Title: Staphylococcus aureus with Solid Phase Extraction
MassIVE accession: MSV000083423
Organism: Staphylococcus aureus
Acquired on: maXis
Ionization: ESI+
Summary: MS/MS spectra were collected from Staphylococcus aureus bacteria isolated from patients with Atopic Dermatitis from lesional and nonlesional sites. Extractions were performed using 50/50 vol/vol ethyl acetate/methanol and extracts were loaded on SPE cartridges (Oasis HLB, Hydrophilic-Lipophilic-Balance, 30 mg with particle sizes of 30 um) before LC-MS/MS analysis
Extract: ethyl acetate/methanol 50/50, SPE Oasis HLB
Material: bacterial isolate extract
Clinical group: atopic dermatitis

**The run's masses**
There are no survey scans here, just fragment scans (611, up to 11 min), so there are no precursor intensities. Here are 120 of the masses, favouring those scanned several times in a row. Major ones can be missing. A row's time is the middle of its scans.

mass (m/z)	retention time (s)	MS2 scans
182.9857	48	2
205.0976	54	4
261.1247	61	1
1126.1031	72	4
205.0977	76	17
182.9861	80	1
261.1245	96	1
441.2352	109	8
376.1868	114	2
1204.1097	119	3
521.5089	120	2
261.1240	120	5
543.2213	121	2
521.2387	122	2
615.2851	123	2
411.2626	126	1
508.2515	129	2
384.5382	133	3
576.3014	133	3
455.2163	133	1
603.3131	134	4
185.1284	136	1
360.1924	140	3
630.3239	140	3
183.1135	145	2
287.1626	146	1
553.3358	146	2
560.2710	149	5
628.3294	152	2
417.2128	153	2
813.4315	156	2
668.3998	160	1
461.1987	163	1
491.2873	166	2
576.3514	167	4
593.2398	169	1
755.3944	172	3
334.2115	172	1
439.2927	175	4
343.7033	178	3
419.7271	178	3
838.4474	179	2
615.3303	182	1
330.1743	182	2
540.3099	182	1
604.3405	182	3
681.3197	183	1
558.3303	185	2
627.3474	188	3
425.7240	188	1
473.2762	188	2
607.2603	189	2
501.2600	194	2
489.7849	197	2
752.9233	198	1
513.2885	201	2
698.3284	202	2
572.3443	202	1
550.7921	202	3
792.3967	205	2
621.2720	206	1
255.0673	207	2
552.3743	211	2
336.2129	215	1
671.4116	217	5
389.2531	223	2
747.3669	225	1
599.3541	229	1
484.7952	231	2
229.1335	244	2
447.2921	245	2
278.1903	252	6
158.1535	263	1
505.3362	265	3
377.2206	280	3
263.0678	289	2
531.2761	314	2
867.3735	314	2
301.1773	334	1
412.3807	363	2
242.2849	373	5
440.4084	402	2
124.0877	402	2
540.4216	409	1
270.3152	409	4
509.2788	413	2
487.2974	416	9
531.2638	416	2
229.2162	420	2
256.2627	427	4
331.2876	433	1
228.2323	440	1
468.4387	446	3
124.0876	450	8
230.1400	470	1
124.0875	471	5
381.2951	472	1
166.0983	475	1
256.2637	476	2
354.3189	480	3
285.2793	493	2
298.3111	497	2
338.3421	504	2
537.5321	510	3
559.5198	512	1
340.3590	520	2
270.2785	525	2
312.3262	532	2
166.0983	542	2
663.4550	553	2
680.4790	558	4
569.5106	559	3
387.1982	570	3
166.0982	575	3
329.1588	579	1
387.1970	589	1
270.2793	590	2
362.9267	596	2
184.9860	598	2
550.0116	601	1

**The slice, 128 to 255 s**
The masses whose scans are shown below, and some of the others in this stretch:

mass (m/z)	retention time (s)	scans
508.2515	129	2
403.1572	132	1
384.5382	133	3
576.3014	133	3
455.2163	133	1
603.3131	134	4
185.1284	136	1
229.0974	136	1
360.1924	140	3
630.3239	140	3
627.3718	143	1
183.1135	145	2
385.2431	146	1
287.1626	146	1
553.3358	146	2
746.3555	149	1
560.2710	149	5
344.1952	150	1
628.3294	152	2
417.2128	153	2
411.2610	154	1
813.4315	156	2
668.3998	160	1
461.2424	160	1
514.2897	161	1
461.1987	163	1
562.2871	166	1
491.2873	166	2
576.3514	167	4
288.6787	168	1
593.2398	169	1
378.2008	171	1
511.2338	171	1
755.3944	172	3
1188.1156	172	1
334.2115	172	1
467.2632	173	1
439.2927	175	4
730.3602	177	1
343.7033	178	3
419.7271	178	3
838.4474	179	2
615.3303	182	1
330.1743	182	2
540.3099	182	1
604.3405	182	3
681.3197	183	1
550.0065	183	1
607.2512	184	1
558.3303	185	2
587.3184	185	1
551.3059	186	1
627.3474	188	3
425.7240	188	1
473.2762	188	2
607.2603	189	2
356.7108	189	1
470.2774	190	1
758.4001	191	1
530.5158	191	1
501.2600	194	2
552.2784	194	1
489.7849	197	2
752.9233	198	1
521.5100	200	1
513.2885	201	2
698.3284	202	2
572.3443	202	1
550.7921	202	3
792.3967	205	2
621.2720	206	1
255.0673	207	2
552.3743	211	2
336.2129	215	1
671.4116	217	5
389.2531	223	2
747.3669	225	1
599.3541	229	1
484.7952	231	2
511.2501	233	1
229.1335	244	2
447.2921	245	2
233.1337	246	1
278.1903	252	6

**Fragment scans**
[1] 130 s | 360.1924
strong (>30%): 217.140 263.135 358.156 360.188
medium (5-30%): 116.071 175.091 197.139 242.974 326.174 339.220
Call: Ion formula C19H26N3O4+; adduct and structure open. A better scan would help confirm this.

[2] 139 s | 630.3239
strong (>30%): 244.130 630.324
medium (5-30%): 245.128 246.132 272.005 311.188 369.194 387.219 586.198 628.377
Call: C30H44N7O8+; most likely C30H43N7O8 as [M+H]+. No structure assigned. Estimated probability 0.92. Likely class: Polypeptides. A better scan would help confirm this.
Chance of each structure for C30H43N7O8 [M+H]+:
- NCCCCC(NC(=O)C1CCC(=O)N1)C(=O)NC(Cc1ccccc1)C(=O)N1CCCC1C(=O)NC(CCC(N)=O)C(=O)O (in silico), p=21%
- other, p=79%

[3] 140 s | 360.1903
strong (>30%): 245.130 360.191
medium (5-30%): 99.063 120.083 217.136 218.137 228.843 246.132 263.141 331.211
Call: C19H26N3O4+; most likely C19H25N3O4 as [M+H]+. No structure assigned. A better scan would help confirm this. Estimated probability 0.71.
Chance of each structure for C19H25N3O4 [M+H]+:
- Pro-Phe-Pro, O=C(NC(Cc1ccccc1)C(=O)N1CCCC1C(=O)O)C1CCCN1, p=32%
- Phe-Pro-Pro, NC(Cc1ccccc1)C(=O)N1CCCC1C(=O)N1CCCC1C(=O)O, p=4%
- Pro-Pro-Phe, O=C(O)C(Cc1ccccc1)NC(=O)C1CCCN1C(=O)C1CCCN1, p=3%
- other, p=61%

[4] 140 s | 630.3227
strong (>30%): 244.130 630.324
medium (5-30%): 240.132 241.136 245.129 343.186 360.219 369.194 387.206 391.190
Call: C30H44N7O8+; most likely C30H43N7O8 as [M+H]+. No structure assigned. Estimated probability 0.92. Likely class: Polypeptides. A better scan would help confirm this.
Chance of each structure for C30H43N7O8 [M+H]+:
- NCCCCC(NC(=O)C1CCC(=O)N1)C(=O)NC(Cc1ccccc1)C(=O)N1CCCC1C(=O)NC(CCC(N)=O)C(=O)O (in silico), p=21%
- other, p=79%

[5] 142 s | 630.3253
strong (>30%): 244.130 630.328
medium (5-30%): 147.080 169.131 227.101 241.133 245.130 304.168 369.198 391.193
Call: C30H44N7O8+; most likely C30H43N7O8 as [M+H]+. No structure assigned. Estimated probability 0.90. Likely class: Polypeptides.
Chance of each structure for C30H43N7O8 [M+H]+:
- NCCCCC(NC(=O)C1CCC(=O)N1)C(=O)NC(Cc1ccccc1)C(=O)N1CCCC1C(=O)NC(CCC(N)=O)C(=O)O (in silico), p=23%
- other, p=77%

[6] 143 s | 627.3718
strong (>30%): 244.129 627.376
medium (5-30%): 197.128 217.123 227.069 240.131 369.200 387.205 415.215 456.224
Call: C29H51N6O9+; most likely C29H50N6O9 as [M+H]+. No structure assigned. A better scan would help confirm this. Estimated probability 0.75.
Chance of each structure for C29H50N6O9 [M+H]+:
- CCC(C)C(NC(=O)C1CCCN1C(=O)C(N)C(C)C)C(=O)NC(C(=O)N1CCCC1C(=O)NC(C(=O)O)C(C)O)C(C)O, p=14%
- other, p=86%

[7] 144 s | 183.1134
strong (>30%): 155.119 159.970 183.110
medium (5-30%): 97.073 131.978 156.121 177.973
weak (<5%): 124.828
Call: Neutral losses: CO to 155.119. C9H15N2O2+; most likely C9H14N2O2 as [M+H]+. No structure assigned. A better scan would help confirm this. Estimated probability 0.79.

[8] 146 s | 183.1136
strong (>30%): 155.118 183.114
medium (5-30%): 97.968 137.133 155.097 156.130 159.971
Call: Neutral losses: CO to 155.118. Ion formula C9H15N2O2+; adduct and structure open. A better scan would help confirm this.

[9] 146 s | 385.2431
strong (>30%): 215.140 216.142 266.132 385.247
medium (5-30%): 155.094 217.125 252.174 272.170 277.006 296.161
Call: Ion formula C18H33N4O5+; adduct and structure open. A better scan would help confirm this.

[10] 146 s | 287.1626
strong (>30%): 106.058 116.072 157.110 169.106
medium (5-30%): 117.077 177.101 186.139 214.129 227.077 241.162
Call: Ion formula probably C13H23N2O5+. A better scan would help confirm this. Some main peaks are unassigned, so the spectrum may be mixed.

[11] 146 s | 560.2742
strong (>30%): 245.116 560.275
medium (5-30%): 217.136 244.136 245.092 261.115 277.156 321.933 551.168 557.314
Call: Ion formula C27H38N5O8+; adduct and structure open. A better scan would help confirm this.

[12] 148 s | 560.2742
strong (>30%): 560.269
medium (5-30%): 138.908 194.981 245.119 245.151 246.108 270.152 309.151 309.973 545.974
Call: Tentatively CC(N)C(=O)N1CCCC1C(=O)NC(Cc1ccccc1)C(=O)N1CCCC1C(=O)NC(CCC(=O)O)C(=O)O or a related isomer (C27H37N5O8, [M+H]+). A better scan would help confirm this. Estimated probability 0.67.

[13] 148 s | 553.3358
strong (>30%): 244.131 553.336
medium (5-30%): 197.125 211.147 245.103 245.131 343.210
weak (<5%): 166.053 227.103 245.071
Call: Ion formula probably C26H45N6O7+. A better scan would help confirm this. Estimated probability 0.72.
Chance of each structure for C26H44N6O7 [M+H]+:
- CC(C)CC(N)C(=O)N1CCCC1C(=O)NC(C(=O)N1CCCC1C(=O)NC(CCC(N)=O)C(=O)O)C(C)C, p=24%
- other, p=76%

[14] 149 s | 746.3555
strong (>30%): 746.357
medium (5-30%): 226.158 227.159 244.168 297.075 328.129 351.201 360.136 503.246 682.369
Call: C35H52N7O9S+; most likely C35H51N7O9S as [M+H]+. No structure assigned. A better scan would help confirm this. Estimated probability 0.82.
Chance of each structure for C35H51N7O9S [M+H]+:
- CS(=O)CCC(NC(=O)C1CCC(=O)N1)C(=O)N1CCCC1C(=O)NC(Cc1ccccc1)C(=O)N1CCCC1C(=O)NC(CCCCN)C(=O)O (in silico), p=18%
- other, p=82%

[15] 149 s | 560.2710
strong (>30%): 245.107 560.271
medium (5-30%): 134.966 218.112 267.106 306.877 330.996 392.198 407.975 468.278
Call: [M+H]+ of C27H37N5O8; probably CC(N)C(=O)N1CCCC1C(=O)NC(Cc1ccccc1)C(=O)N1CCCC1C(=O)NC(CCC(=O)O)C(=O)O or a near isomer. A better scan would help confirm this. Estimated probability 0.73.

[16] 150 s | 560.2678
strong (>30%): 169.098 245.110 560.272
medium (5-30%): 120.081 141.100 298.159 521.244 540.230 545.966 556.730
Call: [M+H]+ of C27H37N5O8; probably CC(N)C(=O)N1CCCC1C(=O)NC(Cc1ccccc1)C(=O)N1CCCC1C(=O)NC(CCC(=O)O)C(=O)O or a near isomer. A better scan would help confirm this. Estimated probability 0.73.

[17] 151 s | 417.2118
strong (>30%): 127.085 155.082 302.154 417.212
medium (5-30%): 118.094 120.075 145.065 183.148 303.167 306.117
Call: Fragments: 155.082 C7H11N2O2+, 127.085 C6H11N2O+, 120.075 C3H10N3O2+. Ion formula probably C21H29N4O5+. Estimated probability 0.51.

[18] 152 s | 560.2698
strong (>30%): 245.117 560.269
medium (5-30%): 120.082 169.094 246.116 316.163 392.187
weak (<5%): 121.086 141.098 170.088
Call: Peaks explained: 246.116 C8H16N5O4+, 245.117 C15H17O3+. [M+H]+ of C27H37N5O8; probably CC(N)C(=O)N1CCCC1C(=O)NC(Cc1ccccc1)C(=O)N1CCCC1C(=O)NC(CCC(=O)O)C(=O)O or a near isomer. Estimated probability 0.74.

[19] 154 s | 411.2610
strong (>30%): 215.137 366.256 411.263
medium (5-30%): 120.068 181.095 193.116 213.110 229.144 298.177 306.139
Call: C20H35N4O5+; most likely C20H34N4O5 as [M+H]+. No structure assigned. A better scan would help confirm this. Estimated probability 0.75.

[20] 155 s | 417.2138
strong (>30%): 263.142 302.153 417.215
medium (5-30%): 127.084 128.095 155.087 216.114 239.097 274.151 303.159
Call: C21H29N4O5+; most likely C21H28N4O5 as [M+H]+. No structure assigned. Estimated probability 0.90. Likely class: Polypeptides. A better scan would help confirm this.
Chance of each structure for C21H28N4O5 [M+H]+:
- NCC(=O)N1CCCC1C(=O)NC(Cc1ccccc1)C(=O)N1CCCC1C(=O)O (in silico), p=13%
- other, p=87%

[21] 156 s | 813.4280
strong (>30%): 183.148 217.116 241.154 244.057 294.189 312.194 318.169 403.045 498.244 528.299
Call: Ion formula probably C36H61N8O13+. A better scan would help confirm this. Estimated probability 0.74.

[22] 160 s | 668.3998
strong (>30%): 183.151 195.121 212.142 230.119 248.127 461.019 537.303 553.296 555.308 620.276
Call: Ion formula probably C31H54N7O9+. A better scan would help confirm this. Estimated probability 0.69.
Chance of each structure for C31H53N7O9 [M+H]+:
- CCC(C)C(N)C(=O)N1CCCC1C(=O)N1CCCC1C(=O)NC(CC(C)C)C(=O)NC(C(=O)NC(CCC(N)=O)C(=O)O)C(C)O, p=24%
- other, p=76%

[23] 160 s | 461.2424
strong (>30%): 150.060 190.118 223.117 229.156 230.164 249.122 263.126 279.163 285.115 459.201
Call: C20H37N4O6S+; most likely C20H36N4O6S as [M+H]+. No structure assigned. Estimated probability 0.88. Likely class: Carboxylic acids and derivatives. A better scan would help confirm this.
Chance of each structure for C20H36N4O6S [M+H]+:
- CCC(C)C(NC(=O)C1CCCN1C(=O)C(CCSC)NC(=O)C(N)C(C)O)C(=O)O (in silico), p=10%
- CSCCC(NC(=O)C(N)C(C)O)C(=O)N1CCCC1C(=O)NC(CC(C)C)C(=O)O (in silico), p=5%
- other, p=85%

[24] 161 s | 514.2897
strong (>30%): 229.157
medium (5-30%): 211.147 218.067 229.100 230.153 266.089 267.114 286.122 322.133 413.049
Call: Tentative formulas, best first: C26H45NO7P+ 0.17. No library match.

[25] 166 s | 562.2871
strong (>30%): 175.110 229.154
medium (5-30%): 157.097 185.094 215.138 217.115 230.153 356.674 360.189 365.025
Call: C24H44N5O8S+; most likely C24H43N5O8S as [M+H]+. No structure assigned. A better scan would help confirm this. Estimated probability 0.85.

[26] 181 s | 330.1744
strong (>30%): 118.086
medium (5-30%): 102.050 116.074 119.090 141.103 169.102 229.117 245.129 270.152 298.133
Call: Neutral losses: C2H4O2 to 270.152. Low-mass fragments fit 118.086 C5H12NO2+. Formula: undetermined. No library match.

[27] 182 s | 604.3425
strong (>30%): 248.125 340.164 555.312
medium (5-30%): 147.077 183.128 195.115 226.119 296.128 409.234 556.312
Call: Ion formula probably C29H46N7O7+. The call may need more than this one scan. Estimated probability 0.59.

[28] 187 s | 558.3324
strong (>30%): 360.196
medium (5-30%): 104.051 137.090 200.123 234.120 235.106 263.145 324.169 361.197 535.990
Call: Tentatively CC(C)C(N)C(=O)NC(C(=O)N1CCCC1C(=O)N1CCCC1C(=O)NC(Cc1ccccc1)C(=O)O)C(C)C or a related isomer (C29H43N5O6, [M+H]+). Estimated probability 0.67. Likely class: Polypeptides. A better scan would help confirm this.

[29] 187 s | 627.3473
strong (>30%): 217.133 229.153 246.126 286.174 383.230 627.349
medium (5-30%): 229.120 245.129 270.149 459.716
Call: C32H47N6O7+; most likely C32H46N6O7 as [M+H]+. No structure assigned. Estimated probability 0.75.
Chance of each structure for C32H46N6O7 [M+H]+:
- Isoleucine, L-prolyl-phenylalanyl-prolylglycyl-prolyl-, CCC(C)C(NC(=O)C1CCCN1C(=O)CNC(=O)C1CCCN1C(=O)C(Cc1ccccc1)NC(=O)C1CCCN1)C(=O)O, p=43%
- other, p=57%

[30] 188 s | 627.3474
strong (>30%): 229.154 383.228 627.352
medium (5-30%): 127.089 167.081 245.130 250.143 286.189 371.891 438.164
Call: Tentatively Isoleucine, L-prolyl-phenylalanyl-prolylglycyl-prolyl-, CCC(C)C(NC(=O)C1CCCN1C(=O)CNC(=O)C1CCCN1C(=O)C(Cc1ccccc1)NC(=O)C1CCCN1)C(=O)O or a related isomer (C32H46N6O7, [M+H]+). A better scan would help confirm this. Estimated probability 0.63.

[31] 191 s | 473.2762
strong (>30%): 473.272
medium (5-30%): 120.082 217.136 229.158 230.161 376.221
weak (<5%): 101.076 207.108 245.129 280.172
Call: C25H37N4O5+; most likely C25H36N4O5 as [M+H]+. No structure assigned. Estimated probability 0.89. Likely class: Polypeptides. A better scan would help confirm this.
Chance of each structure for C25H36N4O5 [M+H]+:
- CCC(C)C(NC(=O)C1CCCN1C(=O)C(Cc1ccccc1)NC(=O)C1CCCN1)C(=O)O (in silico), p=15%
- CC(C)CC(NC(=O)C1CCCN1C(=O)C(Cc1ccccc1)NC(=O)C1CCCN1)C(=O)O (in silico), p=3%
- other, p=82%

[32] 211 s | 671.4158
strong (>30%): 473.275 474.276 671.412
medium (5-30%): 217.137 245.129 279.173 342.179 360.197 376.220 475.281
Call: Tentatively CC(C)CC(NC(=O)C(Cc1ccccc1)NC(=O)C1CCCN1C(=O)C1CCCN1C(=O)C(NC(=O)C(N)C(C)C)C(C)C)C(=O)O or a related isomer (C35H54N6O7, [M+H]+). Estimated probability 0.57.

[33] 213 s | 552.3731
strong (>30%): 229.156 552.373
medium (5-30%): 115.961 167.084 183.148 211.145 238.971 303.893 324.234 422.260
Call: C28H50N5O6+; most likely C28H49N5O6 as [M+H]+. No structure assigned. A better scan would help confirm this. Estimated probability 0.88.
Chance of each structure for C28H49N5O6 [M+H]+:
- CCC(C)C(N)C(=O)N1CCCC1C(=O)NC(C(=O)N1CCCC1C(=O)NC(C(=O)O)C(C)CC)C(C)CC (in silico), p=13%
- CC(C)CC(N)C(=O)N1CCCC1C(=O)NC(CC(C)C)C(=O)N1CCCC1C(=O)NC(CC(C)C)C(=O)O, p=4%
- other, p=83%

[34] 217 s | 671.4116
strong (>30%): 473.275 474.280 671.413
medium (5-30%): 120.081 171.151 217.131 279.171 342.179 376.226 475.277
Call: Tentatively CC(C)CC(NC(=O)C(Cc1ccccc1)NC(=O)C1CCCN1C(=O)C1CCCN1C(=O)C(NC(=O)C(N)C(C)C)C(C)C)C(=O)O or a related isomer (C35H54N6O7, [M+H]+). Estimated probability 0.56. Likely class: Polypeptides.

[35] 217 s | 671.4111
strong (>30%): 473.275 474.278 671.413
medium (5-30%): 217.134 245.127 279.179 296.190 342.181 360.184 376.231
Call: Fragment formulas: 245.127 C14H17N2O2+, 217.134 C13H17N2O+. Ion formula probably C35H55N6O7+. Estimated probability 0.65.
Chance of each structure for C35H54N6O7 [M+H]+:
- CC(C)CC(NC(=O)C(Cc1ccccc1)NC(=O)C1CCCN1C(=O)C1CCCN1C(=O)C(NC(=O)C(N)C(C)C)C(C)C)C(=O)O, p=21%
- other, p=79%

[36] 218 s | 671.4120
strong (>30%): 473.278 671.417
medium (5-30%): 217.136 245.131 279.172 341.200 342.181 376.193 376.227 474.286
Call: Assigned product ions: 473.278 C25H37N4O5+, 245.131 C19H17+. Tentatively CC(C)CC(NC(=O)C(Cc1ccccc1)NC(=O)C1CCCN1C(=O)C1CCCN1C(=O)C(NC(=O)C(N)C(C)C)C(C)C)C(=O)O or a related isomer (C35H54N6O7, [M+H]+). Estimated probability 0.54. Likely class: Polypeptides.

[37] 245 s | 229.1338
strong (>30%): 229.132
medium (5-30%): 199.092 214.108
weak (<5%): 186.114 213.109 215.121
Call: Ion formula probably C14H17N2O+. Estimated probability 0.62.
Chance of each structure for C14H16N2O [M+H]+:
- 7-methoxy-1,2,3,4-tetrahydroacridin-9-amine, COc1ccc2nc3c(c(N)c2c1)CCCC3, p=48%
- other, p=52%

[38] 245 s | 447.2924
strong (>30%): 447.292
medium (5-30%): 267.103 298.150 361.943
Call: Ion formula probably C21H44NaO8+. Another ion of the same compound would help confirm this.

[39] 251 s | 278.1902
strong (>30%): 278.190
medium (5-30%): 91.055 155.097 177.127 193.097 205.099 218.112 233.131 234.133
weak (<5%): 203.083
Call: Neutral losses: C2H7N to 233.131. Ion formula C20H24N+; adduct and structure open. A better scan would help confirm this. Estimated probability 0.96.

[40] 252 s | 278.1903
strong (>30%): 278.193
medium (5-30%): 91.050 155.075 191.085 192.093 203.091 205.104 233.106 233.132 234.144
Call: Neutral losses: C2H7N to 233.132. Ion formula probably C20H24N+.

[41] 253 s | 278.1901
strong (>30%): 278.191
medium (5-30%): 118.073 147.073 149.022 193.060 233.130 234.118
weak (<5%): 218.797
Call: Ion formula C20H24N+; adduct and structure open. A better scan would help confirm this.

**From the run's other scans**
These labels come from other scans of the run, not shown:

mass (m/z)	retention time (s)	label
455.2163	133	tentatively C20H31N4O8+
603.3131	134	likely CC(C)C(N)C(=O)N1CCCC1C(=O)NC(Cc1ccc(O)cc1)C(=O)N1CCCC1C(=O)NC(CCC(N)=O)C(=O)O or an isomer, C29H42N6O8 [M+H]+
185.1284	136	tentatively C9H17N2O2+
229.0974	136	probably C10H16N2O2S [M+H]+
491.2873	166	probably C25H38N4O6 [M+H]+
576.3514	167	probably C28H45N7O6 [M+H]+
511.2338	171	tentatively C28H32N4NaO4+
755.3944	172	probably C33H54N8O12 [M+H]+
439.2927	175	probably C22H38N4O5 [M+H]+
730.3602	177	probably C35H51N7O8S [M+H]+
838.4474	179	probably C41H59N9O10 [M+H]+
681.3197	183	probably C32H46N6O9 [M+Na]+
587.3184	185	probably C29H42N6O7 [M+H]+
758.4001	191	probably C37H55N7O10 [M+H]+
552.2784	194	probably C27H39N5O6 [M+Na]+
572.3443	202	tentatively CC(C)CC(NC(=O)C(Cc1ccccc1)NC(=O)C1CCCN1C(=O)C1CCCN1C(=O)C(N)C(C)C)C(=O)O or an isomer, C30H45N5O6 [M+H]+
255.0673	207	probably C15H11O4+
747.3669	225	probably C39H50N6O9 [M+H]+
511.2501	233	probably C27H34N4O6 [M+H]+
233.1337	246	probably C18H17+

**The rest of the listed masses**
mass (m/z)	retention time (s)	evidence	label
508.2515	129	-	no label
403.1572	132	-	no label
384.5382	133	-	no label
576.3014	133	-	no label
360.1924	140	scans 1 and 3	probably C19H25N3O4 [M+H]+
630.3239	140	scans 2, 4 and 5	probably C30H43N7O8 [M+H]+
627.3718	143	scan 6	probably C29H50N6O9 [M+H]+
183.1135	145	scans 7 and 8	probably C9H14N2O2 [M+H]+
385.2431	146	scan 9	probably C18H33N4O5+
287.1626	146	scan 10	tentatively C13H23N2O5+ (the spectrum may be mixed)
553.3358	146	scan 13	tentatively C26H45N6O7+
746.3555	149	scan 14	probably C35H51N7O9S [M+H]+
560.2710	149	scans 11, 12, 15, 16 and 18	likely CC(N)C(=O)N1CCCC1C(=O)NC(Cc1ccccc1)C(=O)N1CCCC1C(=O)NC(CCC(=O)O)C(=O)O or an isomer, C27H37N5O8 [M+H]+
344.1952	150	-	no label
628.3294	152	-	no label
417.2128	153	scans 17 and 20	probably C21H28N4O5 [M+H]+
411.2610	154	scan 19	probably C20H34N4O5 [M+H]+
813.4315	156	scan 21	tentatively C36H61N8O13+
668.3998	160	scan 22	tentatively C31H54N7O9+
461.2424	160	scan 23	probably C20H36N4O6S [M+H]+
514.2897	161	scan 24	no label
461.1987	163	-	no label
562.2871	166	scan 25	probably C24H43N5O8S [M+H]+
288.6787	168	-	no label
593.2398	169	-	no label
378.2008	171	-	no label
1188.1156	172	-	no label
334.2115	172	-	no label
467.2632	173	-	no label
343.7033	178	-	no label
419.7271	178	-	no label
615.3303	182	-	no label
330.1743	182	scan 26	no label
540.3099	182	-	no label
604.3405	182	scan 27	tentatively C29H46N7O7+
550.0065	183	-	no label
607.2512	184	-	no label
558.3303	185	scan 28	tentatively CC(C)C(N)C(=O)NC(C(=O)N1CCCC1C(=O)N1CCCC1C(=O)NC(Cc1ccccc1)C(=O)O)C(C)C or an isomer, C29H43N5O6 [M+H]+
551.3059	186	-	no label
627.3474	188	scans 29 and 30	tentatively Isoleucine, L-prolyl-phenylalanyl-prolylglycyl-prolyl- or an isomer, C32H46N6O7 [M+H]+
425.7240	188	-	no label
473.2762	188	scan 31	probably C25H36N4O5 [M+H]+
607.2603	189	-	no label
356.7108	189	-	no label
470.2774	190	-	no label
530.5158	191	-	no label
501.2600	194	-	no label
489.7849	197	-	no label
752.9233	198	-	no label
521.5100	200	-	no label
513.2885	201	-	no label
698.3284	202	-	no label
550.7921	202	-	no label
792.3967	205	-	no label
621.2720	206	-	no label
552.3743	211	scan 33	probably C28H49N5O6 [M+H]+
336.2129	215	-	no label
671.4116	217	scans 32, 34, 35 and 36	tentatively CC(C)CC(NC(=O)C(Cc1ccccc1)NC(=O)C1CCCN1C(=O)C1CCCN1C(=O)C(NC(=O)C(N)C(C)C)C(C)C)C(=O)O or an isomer, C35H54N6O7 [M+H]+
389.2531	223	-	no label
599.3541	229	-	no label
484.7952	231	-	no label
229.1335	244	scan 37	tentatively C14H17N2O+
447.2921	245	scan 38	tentatively C21H44NaO8+
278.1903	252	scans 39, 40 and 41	probably C20H24N+